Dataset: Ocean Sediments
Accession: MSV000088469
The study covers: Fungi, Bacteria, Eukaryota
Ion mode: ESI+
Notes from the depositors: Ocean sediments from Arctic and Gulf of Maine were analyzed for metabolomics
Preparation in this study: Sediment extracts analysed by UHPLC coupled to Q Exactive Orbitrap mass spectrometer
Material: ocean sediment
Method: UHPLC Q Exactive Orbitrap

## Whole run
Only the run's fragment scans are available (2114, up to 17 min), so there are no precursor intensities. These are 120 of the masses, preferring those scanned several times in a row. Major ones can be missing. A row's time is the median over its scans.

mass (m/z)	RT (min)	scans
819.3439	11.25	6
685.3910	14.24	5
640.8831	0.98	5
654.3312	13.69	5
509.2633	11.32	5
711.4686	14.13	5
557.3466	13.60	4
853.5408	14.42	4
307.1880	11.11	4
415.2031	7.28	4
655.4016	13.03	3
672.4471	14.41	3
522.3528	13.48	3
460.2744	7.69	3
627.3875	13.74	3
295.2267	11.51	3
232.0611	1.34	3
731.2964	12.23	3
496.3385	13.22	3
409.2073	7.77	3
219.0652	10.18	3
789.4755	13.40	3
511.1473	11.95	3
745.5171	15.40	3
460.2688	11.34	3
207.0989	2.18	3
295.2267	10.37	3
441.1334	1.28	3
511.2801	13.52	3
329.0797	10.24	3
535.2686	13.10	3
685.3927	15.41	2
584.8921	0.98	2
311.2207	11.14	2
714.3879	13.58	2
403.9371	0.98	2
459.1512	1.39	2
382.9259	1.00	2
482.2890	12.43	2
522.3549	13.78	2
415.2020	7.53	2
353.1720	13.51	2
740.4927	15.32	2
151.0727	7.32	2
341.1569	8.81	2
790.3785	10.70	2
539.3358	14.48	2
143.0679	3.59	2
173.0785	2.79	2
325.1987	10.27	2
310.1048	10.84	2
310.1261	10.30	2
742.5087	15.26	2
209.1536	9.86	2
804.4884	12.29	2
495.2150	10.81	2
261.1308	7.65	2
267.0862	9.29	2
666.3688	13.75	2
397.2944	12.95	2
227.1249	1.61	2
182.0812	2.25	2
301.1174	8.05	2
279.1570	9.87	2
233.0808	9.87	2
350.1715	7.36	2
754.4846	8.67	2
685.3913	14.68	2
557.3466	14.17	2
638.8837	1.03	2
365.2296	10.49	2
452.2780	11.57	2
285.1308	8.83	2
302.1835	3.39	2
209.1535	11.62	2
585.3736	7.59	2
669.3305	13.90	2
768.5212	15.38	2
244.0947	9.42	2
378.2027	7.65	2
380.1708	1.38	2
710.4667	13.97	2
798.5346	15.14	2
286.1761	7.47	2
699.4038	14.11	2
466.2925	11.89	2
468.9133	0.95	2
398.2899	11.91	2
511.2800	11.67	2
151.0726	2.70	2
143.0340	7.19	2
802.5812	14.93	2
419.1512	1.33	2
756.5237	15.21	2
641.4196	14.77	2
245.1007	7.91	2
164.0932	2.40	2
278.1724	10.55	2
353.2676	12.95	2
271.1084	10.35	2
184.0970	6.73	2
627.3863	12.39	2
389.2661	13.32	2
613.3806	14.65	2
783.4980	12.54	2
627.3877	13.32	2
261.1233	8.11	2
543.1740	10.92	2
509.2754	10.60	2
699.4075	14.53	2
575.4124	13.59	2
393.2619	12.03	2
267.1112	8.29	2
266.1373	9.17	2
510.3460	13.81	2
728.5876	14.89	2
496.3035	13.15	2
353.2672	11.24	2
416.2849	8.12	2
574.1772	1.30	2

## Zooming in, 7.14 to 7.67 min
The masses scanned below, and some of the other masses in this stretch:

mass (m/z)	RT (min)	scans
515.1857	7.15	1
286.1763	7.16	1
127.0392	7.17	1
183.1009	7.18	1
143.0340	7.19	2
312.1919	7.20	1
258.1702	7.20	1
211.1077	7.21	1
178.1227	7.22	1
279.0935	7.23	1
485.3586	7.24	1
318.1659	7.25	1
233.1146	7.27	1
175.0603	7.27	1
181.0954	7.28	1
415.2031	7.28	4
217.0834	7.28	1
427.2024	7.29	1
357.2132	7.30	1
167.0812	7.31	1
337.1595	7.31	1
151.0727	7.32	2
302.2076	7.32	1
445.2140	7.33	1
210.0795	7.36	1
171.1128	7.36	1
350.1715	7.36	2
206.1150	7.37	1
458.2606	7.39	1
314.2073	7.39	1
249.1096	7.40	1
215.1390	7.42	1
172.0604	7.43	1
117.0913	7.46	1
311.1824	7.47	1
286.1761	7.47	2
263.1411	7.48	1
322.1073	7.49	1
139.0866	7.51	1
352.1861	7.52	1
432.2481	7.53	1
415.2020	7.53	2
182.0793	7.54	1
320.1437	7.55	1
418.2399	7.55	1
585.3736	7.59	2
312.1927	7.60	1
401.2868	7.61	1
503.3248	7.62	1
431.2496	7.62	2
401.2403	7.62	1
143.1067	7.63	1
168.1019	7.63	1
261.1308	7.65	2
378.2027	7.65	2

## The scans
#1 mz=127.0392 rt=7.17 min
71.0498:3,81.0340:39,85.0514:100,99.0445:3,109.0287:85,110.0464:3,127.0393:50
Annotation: Ion formula C6H7O3+; adduct and structure open. Likely class: Phenols. May be an in-source fragment.
Peak assignments: 127.0393: precursor; 109.0287: C6H5O2+; 81.0340: C5H5O+

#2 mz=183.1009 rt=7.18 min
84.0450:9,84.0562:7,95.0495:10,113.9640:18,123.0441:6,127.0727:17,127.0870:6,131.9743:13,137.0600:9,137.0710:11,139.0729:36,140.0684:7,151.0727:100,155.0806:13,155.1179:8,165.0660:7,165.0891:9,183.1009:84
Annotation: Fragments with one fitting formula: 137.0710 C7H9N2O+, 127.0870 C6H11N2O+, 123.0441 C7H7O2+, 95.0495 C6H7O+, 84.0562 C3H6N3+.

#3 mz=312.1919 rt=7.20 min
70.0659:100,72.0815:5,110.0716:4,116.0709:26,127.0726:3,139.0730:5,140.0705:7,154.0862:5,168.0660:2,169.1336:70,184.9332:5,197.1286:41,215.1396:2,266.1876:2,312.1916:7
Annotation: Tentatively Pro-Val-Pro, CC(C)C(NC(=O)C1CCCN1)C(=O)N1CCCC1C(=O)O or a related isomer (C15H25N3O4, [M+H]+). Likely class: Carboxylic acids and derivatives.
Peak assignments: 312.1916: precursor; 197.1286: C10H17N2O2+; 169.1336: C9H17N2O+; 154.0862: C8H12NO2+; 140.0705: C7H10NO2+; 116.0709: C5H10NO2+; 72.0815: C4H10N+; 70.0659: C4H8N+

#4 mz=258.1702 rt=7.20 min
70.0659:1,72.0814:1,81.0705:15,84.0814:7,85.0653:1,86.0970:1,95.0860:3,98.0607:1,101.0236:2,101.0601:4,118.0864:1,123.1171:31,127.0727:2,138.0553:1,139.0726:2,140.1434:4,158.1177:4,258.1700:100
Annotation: Ion C13H24NO4+, likely [M+H]+ of C13H23NO4; structure open.
Peak assignments: 258.1700: precursor; 158.1177: C8H16NO2+; 140.1434: C9H18N+; 123.1171: C9H15+; 101.0601: C5H9O2+; 101.0236: C4H5O3+; 95.0860: C7H11+; 84.0814: C5H10N+; 81.0705: C6H9+
Chance of each structure for C13H23NO4 [M+H]+: 4-oxo-4-(2,2,6,6-tetramethylpiperidin-4-yl)oxybutanoic acid, CC1(C)CC(OC(=O)CCC(=O)O)CC(C)(C)N1, p=0.49; none of these, p=0.51

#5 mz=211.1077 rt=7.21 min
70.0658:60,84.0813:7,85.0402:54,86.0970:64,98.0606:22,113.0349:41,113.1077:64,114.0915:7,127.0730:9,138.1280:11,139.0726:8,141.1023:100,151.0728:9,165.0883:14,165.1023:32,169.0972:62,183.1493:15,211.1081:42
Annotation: Ion formula C10H15N2O3+; adduct and structure open. Likely class: Carboxylic acids and derivatives.
Peak assignments: 211.1081: precursor; 169.0972: C8H13N2O2+; 165.1023: C9H13N2O+; 141.1023: C7H13N2O+; 114.0915: C6H12NO+; 113.1077: C6H13N2+; 113.0349: C4H5N2O2+; 98.0606: C5H8NO+; 86.0970: C5H12N+; 85.0402: C3H5N2O+; 84.0813: C5H10N+; 70.0658: C4H8N+

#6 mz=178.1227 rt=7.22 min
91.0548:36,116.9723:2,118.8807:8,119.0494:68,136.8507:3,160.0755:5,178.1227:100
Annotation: Ion formula C11H16NO+; adduct and structure open.
Peak assignments: 178.1227: precursor; 119.0494: C8H7O+; 91.0548: C7H7+
Chance of each structure for C11H16NO [M]+: [(E)-2-(4-hydroxyphenyl)ethenyl]-trimethylazanium, C[N+](C)(C)C=Cc1ccc(O)cc1, p=0.12; trimethyl(phenacyl)azanium, C[N+](C)(C)CC(=O)c1ccccc1, p=0.10; trimethyl-(4-methylbenzoyl)azanium, Cc1ccc(C(=O)[N+](C)(C)C)cc1, p=0.06; (2-formylphenyl)methyl-trimethylazanium, C[N+](C)(C)Cc1ccccc1C=O, p=0.05; none of these, p=0.67

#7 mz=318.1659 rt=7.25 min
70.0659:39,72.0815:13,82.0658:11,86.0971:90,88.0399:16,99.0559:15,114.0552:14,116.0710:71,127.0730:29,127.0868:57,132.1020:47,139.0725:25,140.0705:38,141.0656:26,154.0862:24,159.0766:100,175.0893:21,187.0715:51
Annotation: Ion C13H24N3O6+, likely [M+H]+ of C13H23N3O6; structure open.
Peak assignments: 187.0715: C7H11N2O4+; 159.0766: C6H11N2O3+; 154.0862: C8H12NO2+; 141.0656: C6H9N2O2+; 140.0705: C7H10NO2+; 139.0725: C3H11N2O4+; 132.1020: C6H14NO2+; 127.0868: C6H11N2O+; 116.0710: C5H10NO2+; 114.0552: C5H8NO2+; 99.0559: C4H7N2O+; 88.0399: C3H6NO2+; 86.0971: C5H12N+; 82.0658: C5H8N+; 72.0815: C4H10N+; 70.0659: C4H8N+

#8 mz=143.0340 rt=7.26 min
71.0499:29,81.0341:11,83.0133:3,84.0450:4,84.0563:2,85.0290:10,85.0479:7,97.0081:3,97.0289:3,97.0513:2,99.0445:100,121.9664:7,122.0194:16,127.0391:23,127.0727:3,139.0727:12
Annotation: Ion formula C6H7O4+; adduct and structure open.
Peak assignments: 99.0445: C5H7O2+; 85.0290: C4H5O2+; 81.0341: C5H5O+; 71.0499: C4H7O+

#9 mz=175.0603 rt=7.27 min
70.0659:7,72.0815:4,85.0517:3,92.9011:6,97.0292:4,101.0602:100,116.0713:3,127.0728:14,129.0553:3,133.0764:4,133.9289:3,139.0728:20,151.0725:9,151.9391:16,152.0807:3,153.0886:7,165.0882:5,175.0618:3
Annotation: Ion C7H11O5+, likely [M+H]+ of C7H10O5; structure open.
Peak assignments: 175.0618: precursor; 101.0602: C5H9O2+

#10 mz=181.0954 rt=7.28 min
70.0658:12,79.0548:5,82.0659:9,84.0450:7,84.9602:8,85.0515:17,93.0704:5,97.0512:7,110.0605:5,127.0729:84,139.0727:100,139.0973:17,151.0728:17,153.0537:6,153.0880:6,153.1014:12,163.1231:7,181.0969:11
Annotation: Neutral losses: CO to 153.1014. Fragments with one fitting formula: 84.0450 C4H6NO+, 82.0659 C5H8N+, 70.0658 C4H8N+.

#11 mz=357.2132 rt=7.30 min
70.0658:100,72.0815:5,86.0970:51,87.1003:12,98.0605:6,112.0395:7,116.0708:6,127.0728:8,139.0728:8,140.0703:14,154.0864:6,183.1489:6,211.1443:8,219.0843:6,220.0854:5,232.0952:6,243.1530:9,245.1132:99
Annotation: Ion C16H29N4O5+, likely [M+H]+ of C16H28N4O5; structure open.
Peak assignments: 245.1132: C10H17N2O5+; 211.1443: C11H19N2O2+; 183.1489: C10H19N2O+; 154.0864: C8H12NO2+; 140.0703: C7H10NO2+; 116.0708: C5H10NO2+; 112.0395: C5H6NO2+; 98.0605: C5H8NO+; 86.0970: C5H12N+; 72.0815: C4H10N+; 70.0658: C4H8N+

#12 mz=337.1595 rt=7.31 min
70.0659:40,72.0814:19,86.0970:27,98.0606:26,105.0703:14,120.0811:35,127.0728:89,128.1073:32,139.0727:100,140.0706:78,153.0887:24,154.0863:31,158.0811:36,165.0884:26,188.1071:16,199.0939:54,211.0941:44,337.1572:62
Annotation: Fragments with one fitting formula: 158.0811 C7H12NO3+, 154.0863 C8H12NO2+, 140.0706 C7H10NO2+, 128.1073 C7H14NO+, 120.0811 C8H10N+, 105.0703 C8H9+, 98.0606 C5H8NO+, 86.0970 C5H12N+, 72.0814 C4H10N+, 70.0659 C4H8N+.

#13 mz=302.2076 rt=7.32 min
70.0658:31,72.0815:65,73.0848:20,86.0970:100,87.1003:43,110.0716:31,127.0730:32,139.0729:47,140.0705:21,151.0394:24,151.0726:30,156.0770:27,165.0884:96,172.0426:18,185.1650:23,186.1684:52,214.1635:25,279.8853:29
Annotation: Fragments with one fitting formula: 156.0770 C6H10N3O2+, 140.0705 C7H10NO2+, 110.0716 C5H8N3+, 86.0970 C5H12N+, 72.0815 C4H10N+, 70.0658 C4H8N+.

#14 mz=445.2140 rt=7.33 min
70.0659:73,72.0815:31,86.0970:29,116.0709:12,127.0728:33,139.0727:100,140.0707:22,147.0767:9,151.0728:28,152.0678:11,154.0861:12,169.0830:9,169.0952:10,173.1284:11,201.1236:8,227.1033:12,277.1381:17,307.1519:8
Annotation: Fragments with one fitting formula: 147.0767 C5H11N2O3+, 140.0707 C7H10NO2+, 116.0709 C5H10NO2+, 86.0970 C5H12N+, 72.0815 C4H10N+.

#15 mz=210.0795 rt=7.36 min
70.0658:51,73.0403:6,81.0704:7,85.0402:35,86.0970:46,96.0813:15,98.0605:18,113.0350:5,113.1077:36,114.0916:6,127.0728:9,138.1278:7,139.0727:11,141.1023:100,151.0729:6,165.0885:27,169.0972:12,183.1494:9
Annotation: Best ion formula, uncertain: C7H16NO4S+. This spectrum alone may not be enough to confirm it. Some main peaks are unassigned, so the spectrum may be mixed.

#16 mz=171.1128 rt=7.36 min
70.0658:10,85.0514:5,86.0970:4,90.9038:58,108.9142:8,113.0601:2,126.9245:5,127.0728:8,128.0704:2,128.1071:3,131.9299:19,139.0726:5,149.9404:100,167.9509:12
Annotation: Ion formula C8H15N2O2+; adduct and structure open. A better scan would help confirm this. Some main peaks are unassigned, so the spectrum may be mixed.

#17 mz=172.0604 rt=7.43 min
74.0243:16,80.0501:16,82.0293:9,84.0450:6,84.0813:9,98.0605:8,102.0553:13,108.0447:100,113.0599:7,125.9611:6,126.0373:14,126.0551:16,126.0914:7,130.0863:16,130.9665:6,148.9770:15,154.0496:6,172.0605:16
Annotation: Ion C7H10NO4+, likely [M+H]+ of C7H9NO4; structure open.
Peak assignments: 172.0605: precursor; 154.0496: C7H8NO3+; 126.0551: C6H8NO2+; 113.0599: C6H9O2+; 108.0447: C6H6NO+; 102.0553: C4H8NO2+; 98.0605: C5H8NO+; 84.0813: C5H10N+; 84.0450: C4H6NO+; 82.0293: C4H4NO+; 80.0501: C5H6N+; 74.0243: C2H4NO2+

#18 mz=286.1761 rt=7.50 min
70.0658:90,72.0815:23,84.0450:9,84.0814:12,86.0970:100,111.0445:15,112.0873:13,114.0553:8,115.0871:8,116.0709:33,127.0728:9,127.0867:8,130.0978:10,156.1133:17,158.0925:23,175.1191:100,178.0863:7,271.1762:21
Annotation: Ion C13H24N3O4+, likely [M+H]+ of C13H23N3O4; structure open.
Peak assignments: 178.0863: C10H12NO2+; 158.0925: C6H12N3O2+; 156.1133: C7H14N3O+; 130.0978: C5H12N3O+; 127.0867: C6H11N2O+; 116.0709: C5H10NO2+; 115.0871: C5H11N2O+; 114.0553: C5H8NO2+; 112.0873: C5H10N3+; 111.0445: C6H7O2+; 86.0970: C5H12N+; 84.0814: C5H10N+; 84.0450: C4H6NO+; 72.0815: C4H10N+; 70.0658: C4H8N+

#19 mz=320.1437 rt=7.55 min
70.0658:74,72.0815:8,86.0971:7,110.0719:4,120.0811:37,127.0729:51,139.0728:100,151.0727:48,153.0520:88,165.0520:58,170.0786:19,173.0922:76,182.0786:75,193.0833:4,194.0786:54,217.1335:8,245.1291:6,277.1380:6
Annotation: Fragments with one fitting formula: 173.0922 C7H13N2O3+, 120.0811 C8H10N+, 86.0971 C5H12N+, 70.0658 C4H8N+.

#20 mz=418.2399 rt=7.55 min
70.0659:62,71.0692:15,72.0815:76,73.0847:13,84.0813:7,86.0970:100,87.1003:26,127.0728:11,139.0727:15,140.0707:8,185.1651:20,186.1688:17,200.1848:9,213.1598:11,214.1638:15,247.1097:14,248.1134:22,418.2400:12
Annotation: Fragments with one fitting formula: 140.0707 C7H10NO2+, 86.0970 C5H12N+, 84.0813 C5H10N+, 72.0815 C4H10N+.

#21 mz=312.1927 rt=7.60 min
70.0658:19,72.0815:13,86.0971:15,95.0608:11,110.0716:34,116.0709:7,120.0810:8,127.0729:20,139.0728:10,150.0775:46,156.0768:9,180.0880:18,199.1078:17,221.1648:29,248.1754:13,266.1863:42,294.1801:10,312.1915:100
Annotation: Fragments with one fitting formula: 156.0768 C6H10N3O2+, 150.0775 C6H8N5+, 120.0810 C8H10N+, 116.0709 C5H10NO2+, 110.0716 C5H8N3+, 95.0608 C5H7N2+, 86.0971 C5H12N+, 72.0815 C4H10N+, 70.0658 C4H8N+.

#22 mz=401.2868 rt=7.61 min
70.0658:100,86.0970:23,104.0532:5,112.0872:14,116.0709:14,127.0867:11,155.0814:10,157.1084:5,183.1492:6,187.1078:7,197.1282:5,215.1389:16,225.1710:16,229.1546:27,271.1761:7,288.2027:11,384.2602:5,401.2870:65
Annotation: Ion C18H37N6O4+, likely [M+H]+ of C18H36N6O4; structure open. Likely class: Polypeptides.
Peak assignments: 401.2870: precursor; 384.2602: C18H34N5O4+; 288.2027: C12H26N5O3+; 271.1761: C12H23N4O3+; 229.1546: C11H21N2O3+; 225.1710: C11H21N4O+; 215.1389: C10H19N2O3+; 197.1282: C10H17N2O2+; 187.1078: C8H15N2O3+; 183.1492: C10H19N2O+; 157.1084: C6H13N4O+; 155.0814: C7H11N2O2+; 127.0867: C6H11N2O+; 116.0709: C5H10NO2+; 112.0872: C5H10N3+; 86.0970: C5H12N+; 70.0658: C4H8N+
Chance of each structure for C18H36N6O4 [M+H]+: Arg-Ile-Ile, CCC(C)C(NC(=O)C(NC(=O)C(N)CCCN=C(N)N)C(C)CC)C(=O)O, p=0.08; Arg-Ile-Leu, CCC(C)C(NC(=O)C(N)CCCN=C(N)N)C(=O)NC(CC(C)C)C(=O)O, p=0.04; Arg-Leu-Ile, CCC(C)C(NC(=O)C(CC(C)C)NC(=O)C(N)CCCN=C(N)N)C(=O)O, p=0.04; none of these, p=0.84

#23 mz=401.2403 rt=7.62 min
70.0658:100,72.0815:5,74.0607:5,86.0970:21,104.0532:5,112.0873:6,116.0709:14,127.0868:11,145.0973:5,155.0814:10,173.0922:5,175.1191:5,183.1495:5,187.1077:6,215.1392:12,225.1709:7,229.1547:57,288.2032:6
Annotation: Ion C18H33N4O6+, likely [M+H]+ of C18H32N4O6; structure open.
Peak assignments: 229.1547: C11H21N2O3+; 225.1709: C11H21N4O+; 215.1392: C10H19N2O3+; 187.1077: C8H15N2O3+; 183.1495: C10H19N2O+; 175.1191: C6H15N4O2+; 173.0922: C7H13N2O3+; 155.0814: C7H11N2O2+; 145.0973: C6H13N2O2+; 127.0868: C6H11N2O+; 116.0709: C5H10NO2+; 112.0873: C5H10N3+; 86.0970: C5H12N+; 74.0607: C3H8NO+; 72.0815: C4H10N+; 70.0658: C4H8N+

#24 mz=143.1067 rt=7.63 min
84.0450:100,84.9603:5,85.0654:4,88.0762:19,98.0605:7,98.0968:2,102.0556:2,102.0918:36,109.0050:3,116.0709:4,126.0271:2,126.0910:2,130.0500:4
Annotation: Best ion formula, uncertain: C8H15O2+. This spectrum alone may not be enough to confirm it. Some main peaks are unassigned, so the spectrum may be mixed.

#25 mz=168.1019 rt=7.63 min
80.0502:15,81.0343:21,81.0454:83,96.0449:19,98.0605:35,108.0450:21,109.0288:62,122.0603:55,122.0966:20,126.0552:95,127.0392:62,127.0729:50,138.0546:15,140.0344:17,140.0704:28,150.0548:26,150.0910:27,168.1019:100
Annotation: Ion formula C9H14NO2+; adduct and structure open.
Peak assignments: 168.1019: precursor; 150.0910: C9H12NO+; 140.0704: C7H10NO2+; 138.0546: C7H8NO2+; 126.0552: C6H8NO2+; 122.0966: C8H12N+; 122.0603: C7H8NO+; 109.0288: C6H5O2+; 108.0450: C6H6NO+; 98.0605: C5H8NO+; 96.0449: C5H6NO+; 81.0343: C5H5O+; 80.0502: C5H6N+

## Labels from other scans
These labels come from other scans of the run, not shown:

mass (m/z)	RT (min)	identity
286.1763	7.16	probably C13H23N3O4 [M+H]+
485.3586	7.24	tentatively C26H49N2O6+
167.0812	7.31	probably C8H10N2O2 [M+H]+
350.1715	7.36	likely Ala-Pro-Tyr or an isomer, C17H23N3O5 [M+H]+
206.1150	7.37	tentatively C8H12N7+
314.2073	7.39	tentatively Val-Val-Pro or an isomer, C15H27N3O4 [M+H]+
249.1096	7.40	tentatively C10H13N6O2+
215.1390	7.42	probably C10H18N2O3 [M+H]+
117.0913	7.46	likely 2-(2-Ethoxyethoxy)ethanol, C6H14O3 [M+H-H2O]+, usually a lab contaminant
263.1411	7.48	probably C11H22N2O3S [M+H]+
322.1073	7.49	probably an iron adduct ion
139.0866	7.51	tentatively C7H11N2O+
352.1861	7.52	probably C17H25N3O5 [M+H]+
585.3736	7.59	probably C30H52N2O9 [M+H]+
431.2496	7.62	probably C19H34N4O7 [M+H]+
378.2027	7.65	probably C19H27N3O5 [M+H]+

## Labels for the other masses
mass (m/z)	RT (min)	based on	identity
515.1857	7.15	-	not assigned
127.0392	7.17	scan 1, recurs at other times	C6H7O3+ (perhaps background, or a peak's tail)
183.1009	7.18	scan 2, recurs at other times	not assigned (perhaps background, or a peak's tail)
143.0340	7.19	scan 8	C6H7O4+
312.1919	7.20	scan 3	tentatively Pro-Val-Pro or an isomer, C15H25N3O4 [M+H]+
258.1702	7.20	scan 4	probably C13H23NO4 [M+H]+
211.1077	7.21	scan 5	C10H15N2O3+
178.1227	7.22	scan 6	C11H16NO+
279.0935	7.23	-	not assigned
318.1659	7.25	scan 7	probably C13H23N3O6 [M+H]+
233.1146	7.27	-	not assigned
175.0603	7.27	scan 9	probably C7H10O5 [M+H]+
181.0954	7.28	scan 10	not assigned
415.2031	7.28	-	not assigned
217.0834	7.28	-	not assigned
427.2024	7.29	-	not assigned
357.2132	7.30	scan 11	probably C16H28N4O5 [M+H]+
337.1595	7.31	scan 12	not assigned
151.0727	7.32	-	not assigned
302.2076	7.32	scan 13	not assigned
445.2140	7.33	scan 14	not assigned
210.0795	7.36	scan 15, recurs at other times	tentatively C7H16NO4S+ (the spectrum may be mixed) (perhaps background, or a peak's tail)
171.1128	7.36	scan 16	probably C8H15N2O2+ (the spectrum may be mixed)
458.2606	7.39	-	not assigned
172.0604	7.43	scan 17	probably C7H9NO4 [M+H]+
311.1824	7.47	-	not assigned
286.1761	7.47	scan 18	probably C13H23N3O4 [M+H]+
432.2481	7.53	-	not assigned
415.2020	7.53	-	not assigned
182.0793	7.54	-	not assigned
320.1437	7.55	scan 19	not assigned
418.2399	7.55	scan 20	not assigned
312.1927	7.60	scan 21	not assigned
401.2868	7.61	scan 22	probably C18H36N6O4 [M+H]+
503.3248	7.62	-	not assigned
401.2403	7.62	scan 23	probably C18H32N4O6 [M+H]+
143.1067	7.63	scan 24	tentatively C8H15O2+ (the spectrum may be mixed)
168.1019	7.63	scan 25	C9H14NO2+
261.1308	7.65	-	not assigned